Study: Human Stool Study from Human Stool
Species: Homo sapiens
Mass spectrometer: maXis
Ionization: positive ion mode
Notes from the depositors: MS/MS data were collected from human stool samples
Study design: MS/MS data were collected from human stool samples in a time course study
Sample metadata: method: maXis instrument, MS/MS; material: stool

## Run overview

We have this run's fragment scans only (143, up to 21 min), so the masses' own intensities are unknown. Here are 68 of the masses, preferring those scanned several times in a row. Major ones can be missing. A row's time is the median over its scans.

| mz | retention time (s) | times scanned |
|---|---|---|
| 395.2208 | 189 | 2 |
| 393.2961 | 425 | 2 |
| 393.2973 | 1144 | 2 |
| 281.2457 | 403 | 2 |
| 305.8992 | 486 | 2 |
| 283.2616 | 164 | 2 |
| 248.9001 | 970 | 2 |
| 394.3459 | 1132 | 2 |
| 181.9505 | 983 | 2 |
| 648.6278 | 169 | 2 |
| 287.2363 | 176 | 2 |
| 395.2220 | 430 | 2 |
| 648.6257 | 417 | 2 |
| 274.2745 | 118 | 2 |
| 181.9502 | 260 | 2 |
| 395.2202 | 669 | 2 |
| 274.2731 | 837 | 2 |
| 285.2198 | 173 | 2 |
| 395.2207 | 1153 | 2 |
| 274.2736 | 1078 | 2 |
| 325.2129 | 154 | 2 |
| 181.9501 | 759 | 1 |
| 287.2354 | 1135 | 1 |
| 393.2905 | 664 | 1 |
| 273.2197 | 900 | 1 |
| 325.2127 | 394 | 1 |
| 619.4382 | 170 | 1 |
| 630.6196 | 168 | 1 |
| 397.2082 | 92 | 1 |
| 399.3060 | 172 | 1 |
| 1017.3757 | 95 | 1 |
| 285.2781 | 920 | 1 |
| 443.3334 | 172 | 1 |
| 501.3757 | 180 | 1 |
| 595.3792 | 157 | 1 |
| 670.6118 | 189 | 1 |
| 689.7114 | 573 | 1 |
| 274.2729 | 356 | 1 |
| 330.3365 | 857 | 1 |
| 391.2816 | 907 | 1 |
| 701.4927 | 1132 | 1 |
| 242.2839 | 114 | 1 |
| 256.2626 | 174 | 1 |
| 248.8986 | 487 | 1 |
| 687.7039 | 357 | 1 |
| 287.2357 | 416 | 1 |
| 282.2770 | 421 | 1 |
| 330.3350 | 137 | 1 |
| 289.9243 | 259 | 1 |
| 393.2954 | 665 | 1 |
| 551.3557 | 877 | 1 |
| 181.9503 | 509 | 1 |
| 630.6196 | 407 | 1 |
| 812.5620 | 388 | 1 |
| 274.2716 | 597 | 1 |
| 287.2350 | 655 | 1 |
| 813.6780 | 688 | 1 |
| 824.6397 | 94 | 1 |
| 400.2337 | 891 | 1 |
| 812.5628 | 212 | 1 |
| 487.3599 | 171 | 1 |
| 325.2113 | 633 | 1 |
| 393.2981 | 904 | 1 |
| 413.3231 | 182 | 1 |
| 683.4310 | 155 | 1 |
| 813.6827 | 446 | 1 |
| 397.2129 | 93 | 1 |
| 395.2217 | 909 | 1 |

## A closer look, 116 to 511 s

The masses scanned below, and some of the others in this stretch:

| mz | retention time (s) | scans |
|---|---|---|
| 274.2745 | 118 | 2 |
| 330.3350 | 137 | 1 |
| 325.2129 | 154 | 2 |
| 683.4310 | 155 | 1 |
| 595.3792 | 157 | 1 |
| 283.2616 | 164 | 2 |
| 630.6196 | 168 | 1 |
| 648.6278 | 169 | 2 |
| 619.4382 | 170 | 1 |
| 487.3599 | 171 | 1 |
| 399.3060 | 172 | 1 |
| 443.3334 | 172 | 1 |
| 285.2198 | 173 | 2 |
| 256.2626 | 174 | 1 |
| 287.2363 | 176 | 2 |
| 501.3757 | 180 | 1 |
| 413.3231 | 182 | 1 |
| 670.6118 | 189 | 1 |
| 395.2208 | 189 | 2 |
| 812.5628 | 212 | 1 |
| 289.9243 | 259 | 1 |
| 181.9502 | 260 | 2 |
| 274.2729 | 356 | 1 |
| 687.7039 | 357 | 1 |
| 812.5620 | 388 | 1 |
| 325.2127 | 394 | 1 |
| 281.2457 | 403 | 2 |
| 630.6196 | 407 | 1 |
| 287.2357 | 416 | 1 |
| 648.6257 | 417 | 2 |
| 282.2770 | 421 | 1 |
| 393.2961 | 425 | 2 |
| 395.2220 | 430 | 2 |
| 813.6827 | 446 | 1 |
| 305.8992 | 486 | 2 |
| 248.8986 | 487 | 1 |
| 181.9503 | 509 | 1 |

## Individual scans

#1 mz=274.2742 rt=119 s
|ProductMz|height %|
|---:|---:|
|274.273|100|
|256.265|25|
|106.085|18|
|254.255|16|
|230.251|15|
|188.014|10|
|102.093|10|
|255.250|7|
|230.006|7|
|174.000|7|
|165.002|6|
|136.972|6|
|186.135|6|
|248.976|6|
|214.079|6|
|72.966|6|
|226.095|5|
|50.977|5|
Best ion formula, uncertain: C16H36NO2+.

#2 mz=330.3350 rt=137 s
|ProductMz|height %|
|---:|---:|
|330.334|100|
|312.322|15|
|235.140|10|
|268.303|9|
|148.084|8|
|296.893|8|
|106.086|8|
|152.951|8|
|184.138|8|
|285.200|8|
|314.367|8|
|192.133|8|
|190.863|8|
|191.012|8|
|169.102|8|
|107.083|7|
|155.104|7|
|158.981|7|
Best ion formula, uncertain: C20H44NO2+. This scan alone may not settle the call.

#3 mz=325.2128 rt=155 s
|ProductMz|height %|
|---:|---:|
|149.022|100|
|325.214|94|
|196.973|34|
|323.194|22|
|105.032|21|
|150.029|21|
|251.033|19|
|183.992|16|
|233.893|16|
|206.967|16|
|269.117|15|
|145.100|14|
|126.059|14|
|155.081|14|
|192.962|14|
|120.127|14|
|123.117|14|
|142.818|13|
Composition C20H30NaO2+; not identified further. Another ion of the same compound would help confirm this. Much of the strong signal is not assigned to this ion.

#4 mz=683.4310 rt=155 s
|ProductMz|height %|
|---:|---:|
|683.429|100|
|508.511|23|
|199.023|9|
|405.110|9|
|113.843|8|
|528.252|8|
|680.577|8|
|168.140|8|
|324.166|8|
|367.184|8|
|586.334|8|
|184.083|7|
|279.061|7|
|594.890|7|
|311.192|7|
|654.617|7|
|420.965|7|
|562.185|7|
Best ion formula, uncertain: C35H64NaO11+. Another ion of the same compound would help confirm this.

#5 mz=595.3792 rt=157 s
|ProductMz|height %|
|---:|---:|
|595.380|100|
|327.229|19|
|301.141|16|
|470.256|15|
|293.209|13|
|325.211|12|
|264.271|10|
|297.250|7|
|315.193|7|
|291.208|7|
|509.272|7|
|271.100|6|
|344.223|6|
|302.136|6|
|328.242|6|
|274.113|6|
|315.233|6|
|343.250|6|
Tentatively CCCCCCCCCc1ccc(OCCOCCOCCOCCOCCOCCOCCOCCO)cc1 or a related isomer (C31H56O9, [M+Na]+). Another ion of the same compound would help confirm this.
Peaks:
  271.100 = C9H19O9+
  343.250 = C19H35O5+
  509.272 = C25H42NaO9+ (C6H14 lost)
  595.380 = precursor

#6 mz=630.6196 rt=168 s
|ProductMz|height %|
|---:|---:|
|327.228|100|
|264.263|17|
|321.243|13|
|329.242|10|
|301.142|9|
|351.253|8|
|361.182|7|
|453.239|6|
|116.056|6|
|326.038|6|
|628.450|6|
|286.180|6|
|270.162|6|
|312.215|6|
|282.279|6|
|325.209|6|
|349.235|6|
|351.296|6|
Best ion formula, uncertain: C42H80NO2+. Much of the strong signal is not assigned to this ion.

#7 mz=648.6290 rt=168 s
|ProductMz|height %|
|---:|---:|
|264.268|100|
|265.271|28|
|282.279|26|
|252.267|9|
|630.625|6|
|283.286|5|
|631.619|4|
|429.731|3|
Level 3: Cer 18:1;O2/24:1 | C42H81NO3 | [M+H]+.
Peaks:
  252.267 = C17H34N+
  264.268 = C18H34N+
  282.279 = C18H36NO+
  630.625 = C42H80NO2+ (H2O lost)

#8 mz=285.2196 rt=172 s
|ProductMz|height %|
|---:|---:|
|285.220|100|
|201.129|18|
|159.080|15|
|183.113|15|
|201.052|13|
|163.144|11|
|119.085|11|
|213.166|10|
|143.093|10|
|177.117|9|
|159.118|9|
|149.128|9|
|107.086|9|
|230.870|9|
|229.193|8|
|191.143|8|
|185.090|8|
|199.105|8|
Composition C20H29O+; not identified further. This scan alone may not settle the call.

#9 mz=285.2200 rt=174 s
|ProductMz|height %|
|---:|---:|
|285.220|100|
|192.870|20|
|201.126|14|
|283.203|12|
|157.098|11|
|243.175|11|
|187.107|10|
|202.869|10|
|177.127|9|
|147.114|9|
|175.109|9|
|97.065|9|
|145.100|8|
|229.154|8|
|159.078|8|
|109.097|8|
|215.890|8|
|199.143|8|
Composition C20H29O+; not identified further. This scan alone may not settle the call.

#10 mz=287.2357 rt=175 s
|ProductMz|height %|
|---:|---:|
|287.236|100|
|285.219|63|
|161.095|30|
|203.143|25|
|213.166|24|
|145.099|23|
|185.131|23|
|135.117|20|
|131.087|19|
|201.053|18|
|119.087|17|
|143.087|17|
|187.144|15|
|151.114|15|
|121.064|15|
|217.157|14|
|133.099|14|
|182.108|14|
Best ion formula, uncertain: C20H31O+.

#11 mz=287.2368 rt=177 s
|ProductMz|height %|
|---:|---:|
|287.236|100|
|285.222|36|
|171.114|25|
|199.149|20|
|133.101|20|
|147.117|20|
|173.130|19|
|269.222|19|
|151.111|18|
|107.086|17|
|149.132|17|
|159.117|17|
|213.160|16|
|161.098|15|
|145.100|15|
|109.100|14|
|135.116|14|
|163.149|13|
Composition C20H31O+; not identified further.
Peaks:
  107.086 = C8H11+
  109.100 = C8H13+
  133.101 = C10H13+
  135.116 = C10H15+
  145.100 = C11H13+
  147.117 = C11H15+
  149.132 = C11H17+
  151.111 = C10H15O+
  159.117 = C12H15+
  161.098 = C11H13O+
  163.149 = C12H19+
  199.149 = C15H19+ (C5H12O lost)
  287.236 = precursor

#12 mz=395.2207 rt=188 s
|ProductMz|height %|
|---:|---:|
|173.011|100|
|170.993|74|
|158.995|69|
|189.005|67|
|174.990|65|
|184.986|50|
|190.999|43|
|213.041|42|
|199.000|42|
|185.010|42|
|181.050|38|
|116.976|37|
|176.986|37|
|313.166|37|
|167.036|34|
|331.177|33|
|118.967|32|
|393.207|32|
Likely metal adduct ion. This scan alone may not settle the call.

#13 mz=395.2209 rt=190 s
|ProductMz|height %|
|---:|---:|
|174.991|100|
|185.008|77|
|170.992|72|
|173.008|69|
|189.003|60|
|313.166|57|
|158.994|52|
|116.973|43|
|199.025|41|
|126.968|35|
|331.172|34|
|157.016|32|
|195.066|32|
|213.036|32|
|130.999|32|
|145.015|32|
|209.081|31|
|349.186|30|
Likely metal adduct ion. This scan alone may not settle the call.

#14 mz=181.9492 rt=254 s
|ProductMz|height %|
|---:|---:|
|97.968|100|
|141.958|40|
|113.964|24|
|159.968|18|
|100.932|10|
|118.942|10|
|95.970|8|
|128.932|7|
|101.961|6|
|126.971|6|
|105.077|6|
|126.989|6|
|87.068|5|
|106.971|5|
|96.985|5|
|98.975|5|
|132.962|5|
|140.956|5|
Likely inorganic or metal-containing ion.

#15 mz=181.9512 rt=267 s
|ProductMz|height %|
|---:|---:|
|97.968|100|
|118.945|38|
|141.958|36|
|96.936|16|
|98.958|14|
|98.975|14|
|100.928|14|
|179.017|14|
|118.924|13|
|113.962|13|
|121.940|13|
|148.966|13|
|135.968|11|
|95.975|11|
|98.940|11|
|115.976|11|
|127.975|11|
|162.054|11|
Likely inorganic or metal-containing ion. This scan alone may not settle the call.

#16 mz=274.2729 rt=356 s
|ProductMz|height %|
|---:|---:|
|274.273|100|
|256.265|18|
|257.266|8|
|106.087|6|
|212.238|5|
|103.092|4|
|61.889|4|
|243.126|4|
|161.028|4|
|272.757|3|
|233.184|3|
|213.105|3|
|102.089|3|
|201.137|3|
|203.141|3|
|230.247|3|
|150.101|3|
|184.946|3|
Best ion formula, uncertain: C16H36NO2+.

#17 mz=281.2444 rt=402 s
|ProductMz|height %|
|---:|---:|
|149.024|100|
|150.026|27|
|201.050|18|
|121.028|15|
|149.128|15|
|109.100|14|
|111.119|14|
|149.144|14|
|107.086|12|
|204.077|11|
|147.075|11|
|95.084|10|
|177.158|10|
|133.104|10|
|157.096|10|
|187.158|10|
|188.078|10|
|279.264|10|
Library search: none. Formula: undetermined.

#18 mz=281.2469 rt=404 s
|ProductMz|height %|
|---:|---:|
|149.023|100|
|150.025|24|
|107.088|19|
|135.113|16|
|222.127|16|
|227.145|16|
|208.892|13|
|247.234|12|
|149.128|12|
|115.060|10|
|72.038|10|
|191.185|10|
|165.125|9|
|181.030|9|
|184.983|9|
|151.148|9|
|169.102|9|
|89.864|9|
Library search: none. Formula: undetermined.

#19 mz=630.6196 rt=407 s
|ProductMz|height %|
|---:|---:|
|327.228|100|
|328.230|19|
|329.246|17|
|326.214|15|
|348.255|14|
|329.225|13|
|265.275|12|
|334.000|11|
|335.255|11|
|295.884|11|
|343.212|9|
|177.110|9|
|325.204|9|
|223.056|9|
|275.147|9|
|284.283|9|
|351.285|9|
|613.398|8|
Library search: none. Tentative formulas, best first: C42H80NO2+ 0.55.

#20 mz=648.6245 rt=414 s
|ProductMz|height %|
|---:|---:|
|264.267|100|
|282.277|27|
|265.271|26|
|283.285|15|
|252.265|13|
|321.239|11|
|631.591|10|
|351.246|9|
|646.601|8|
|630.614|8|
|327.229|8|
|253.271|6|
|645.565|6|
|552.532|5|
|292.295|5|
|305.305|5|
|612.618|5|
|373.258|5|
Ion C42H82NO3+, likely [M+H]+ of C42H81NO3; structure open.
Peaks:
  264.267 = C18H34N+
  282.277 = C18H36NO+
  321.239 = C20H33O3+
  552.532 = C35H70NO3+ (C7H12 lost)
  630.614 = C42H80NO2+ (H2O lost)

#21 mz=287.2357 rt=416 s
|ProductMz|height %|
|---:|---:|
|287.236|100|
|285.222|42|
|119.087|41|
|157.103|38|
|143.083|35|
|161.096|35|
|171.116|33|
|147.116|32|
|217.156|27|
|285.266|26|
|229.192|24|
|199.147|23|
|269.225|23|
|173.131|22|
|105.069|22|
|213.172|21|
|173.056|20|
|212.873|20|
Composition C20H31O+; not identified further.
Peaks:
  105.069 = C8H9+
  119.087 = C9H11+
  147.116 = C11H15+
  157.103 = C12H13+
  161.096 = C11H13O+
  171.116 = C13H15+
  173.131 = C13H17+
  199.147 = C15H19+ (C5H12O lost)
  229.192 = C17H25+ (C3H6O lost)
  269.225 = C20H29+ (H2O lost)
  287.236 = precursor

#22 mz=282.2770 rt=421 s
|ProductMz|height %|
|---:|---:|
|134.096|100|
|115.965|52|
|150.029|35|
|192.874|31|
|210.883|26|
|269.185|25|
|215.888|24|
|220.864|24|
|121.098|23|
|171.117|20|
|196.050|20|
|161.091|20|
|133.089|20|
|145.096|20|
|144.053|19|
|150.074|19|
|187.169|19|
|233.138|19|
Best ion formula, uncertain: C18H36NO+. May be an in-source fragment. Much of the strong signal is not assigned to this ion.

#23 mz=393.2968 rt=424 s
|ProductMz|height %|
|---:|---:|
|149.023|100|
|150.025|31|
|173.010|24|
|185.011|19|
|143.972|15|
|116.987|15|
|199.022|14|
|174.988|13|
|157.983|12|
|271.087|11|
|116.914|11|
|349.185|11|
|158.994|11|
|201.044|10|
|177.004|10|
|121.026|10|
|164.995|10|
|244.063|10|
Best ion formula, uncertain: C22H42NaO4+. This scan alone may not settle the call. Much of the strong signal is not assigned to this ion.

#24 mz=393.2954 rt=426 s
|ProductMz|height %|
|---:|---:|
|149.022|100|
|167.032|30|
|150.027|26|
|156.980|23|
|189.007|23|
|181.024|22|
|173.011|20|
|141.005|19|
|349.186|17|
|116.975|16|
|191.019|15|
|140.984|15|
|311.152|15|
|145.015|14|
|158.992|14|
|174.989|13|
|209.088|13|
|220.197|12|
Best ion formula, uncertain: C22H42NaO4+. This scan alone may not settle the call. Much of the strong signal is not assigned to this ion.

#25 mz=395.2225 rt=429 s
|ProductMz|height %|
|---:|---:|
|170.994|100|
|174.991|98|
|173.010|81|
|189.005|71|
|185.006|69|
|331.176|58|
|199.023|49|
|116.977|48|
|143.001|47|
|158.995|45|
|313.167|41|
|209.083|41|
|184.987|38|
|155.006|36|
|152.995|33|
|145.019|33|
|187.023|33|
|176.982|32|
Likely metal adduct ion. This scan alone may not settle the call.

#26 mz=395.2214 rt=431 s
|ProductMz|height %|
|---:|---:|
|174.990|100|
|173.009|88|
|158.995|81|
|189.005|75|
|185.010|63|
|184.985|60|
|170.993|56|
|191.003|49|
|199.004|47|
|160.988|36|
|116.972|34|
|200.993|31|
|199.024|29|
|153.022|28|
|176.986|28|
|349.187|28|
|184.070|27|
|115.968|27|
Likely metal adduct ion. This scan alone may not settle the call.

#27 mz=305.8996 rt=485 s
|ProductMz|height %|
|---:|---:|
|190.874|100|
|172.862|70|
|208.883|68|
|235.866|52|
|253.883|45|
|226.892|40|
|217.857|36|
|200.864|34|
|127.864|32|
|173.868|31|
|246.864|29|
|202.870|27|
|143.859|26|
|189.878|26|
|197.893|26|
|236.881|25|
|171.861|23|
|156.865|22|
Likely inorganic or metal-containing ion. This scan alone may not settle the call.

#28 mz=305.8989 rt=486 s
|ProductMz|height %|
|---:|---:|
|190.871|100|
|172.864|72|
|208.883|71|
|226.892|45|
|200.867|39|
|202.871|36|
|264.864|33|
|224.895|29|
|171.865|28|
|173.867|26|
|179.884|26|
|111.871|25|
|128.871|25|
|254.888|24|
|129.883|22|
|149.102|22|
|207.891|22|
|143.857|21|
Likely inorganic or metal-containing ion. This scan alone may not settle the call.

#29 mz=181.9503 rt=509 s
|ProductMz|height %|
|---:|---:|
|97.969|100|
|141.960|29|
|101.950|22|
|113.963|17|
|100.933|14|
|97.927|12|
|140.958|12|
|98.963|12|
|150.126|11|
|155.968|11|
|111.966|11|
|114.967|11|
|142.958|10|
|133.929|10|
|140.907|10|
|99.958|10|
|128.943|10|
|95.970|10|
Likely inorganic or metal-containing ion. This scan alone may not settle the call.

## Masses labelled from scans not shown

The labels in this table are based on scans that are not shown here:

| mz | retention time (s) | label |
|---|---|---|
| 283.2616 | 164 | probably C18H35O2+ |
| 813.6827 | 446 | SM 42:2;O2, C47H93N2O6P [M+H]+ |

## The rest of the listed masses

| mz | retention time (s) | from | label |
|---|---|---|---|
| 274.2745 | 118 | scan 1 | tentatively C16H36NO2+ |
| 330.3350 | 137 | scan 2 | tentatively C20H44NO2+ |
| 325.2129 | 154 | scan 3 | probably C20H30NaO2+ (the spectrum may be mixed) |
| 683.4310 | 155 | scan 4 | tentatively C35H64NaO11+ |
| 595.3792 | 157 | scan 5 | tentatively CCCCCCCCCc1ccc(OCCOCCOCCOCCOCCOCCOCCOCCO)cc1 or an isomer, C31H56O9 [M+Na]+, usually a lab contaminant |
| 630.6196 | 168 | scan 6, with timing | probably [M+H-H2O]+ of the molecule that gives 648.6278 (Cer 18:1;O2/24:1) |
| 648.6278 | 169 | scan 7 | Cer 18:1;O2/24:1, C42H81NO3 [M+H]+ |
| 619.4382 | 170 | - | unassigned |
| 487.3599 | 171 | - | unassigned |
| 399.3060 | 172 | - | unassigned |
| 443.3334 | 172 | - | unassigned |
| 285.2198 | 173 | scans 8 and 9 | probably C20H29O+ |
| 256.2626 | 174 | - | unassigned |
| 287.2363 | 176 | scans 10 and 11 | tentatively C20H31O+ |
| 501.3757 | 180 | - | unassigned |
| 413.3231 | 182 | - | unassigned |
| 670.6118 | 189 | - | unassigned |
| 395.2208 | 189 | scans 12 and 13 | probably a metal adduct ion |
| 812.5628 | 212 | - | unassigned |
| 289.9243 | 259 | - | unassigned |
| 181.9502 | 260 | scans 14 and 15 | probably an inorganic or metal-containing ion |
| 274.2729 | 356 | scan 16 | tentatively C16H36NO2+ |
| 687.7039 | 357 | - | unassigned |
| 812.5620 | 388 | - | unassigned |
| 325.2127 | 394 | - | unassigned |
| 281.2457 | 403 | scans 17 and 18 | unassigned |
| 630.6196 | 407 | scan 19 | unassigned |
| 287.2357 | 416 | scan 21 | C20H31O+ |
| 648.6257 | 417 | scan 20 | probably C42H81NO3 [M+H]+ |
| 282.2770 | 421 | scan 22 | tentatively C18H36NO+ (the spectrum may be mixed) |
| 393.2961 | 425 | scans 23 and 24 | tentatively C22H42NaO4+ (the spectrum may be mixed) |
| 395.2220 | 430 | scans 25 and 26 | probably a metal adduct ion |
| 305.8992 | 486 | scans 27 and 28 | probably an inorganic or metal-containing ion |
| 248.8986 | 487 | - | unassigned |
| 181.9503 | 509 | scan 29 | probably an inorganic or metal-containing ion |

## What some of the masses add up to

- At 169 s, 2 masses probably come from one molecule, Cer 18:1;O2/24:1 (C42H81NO3): 648.6278 [M+H]+ and 630.6196 [M+H-H2O]+.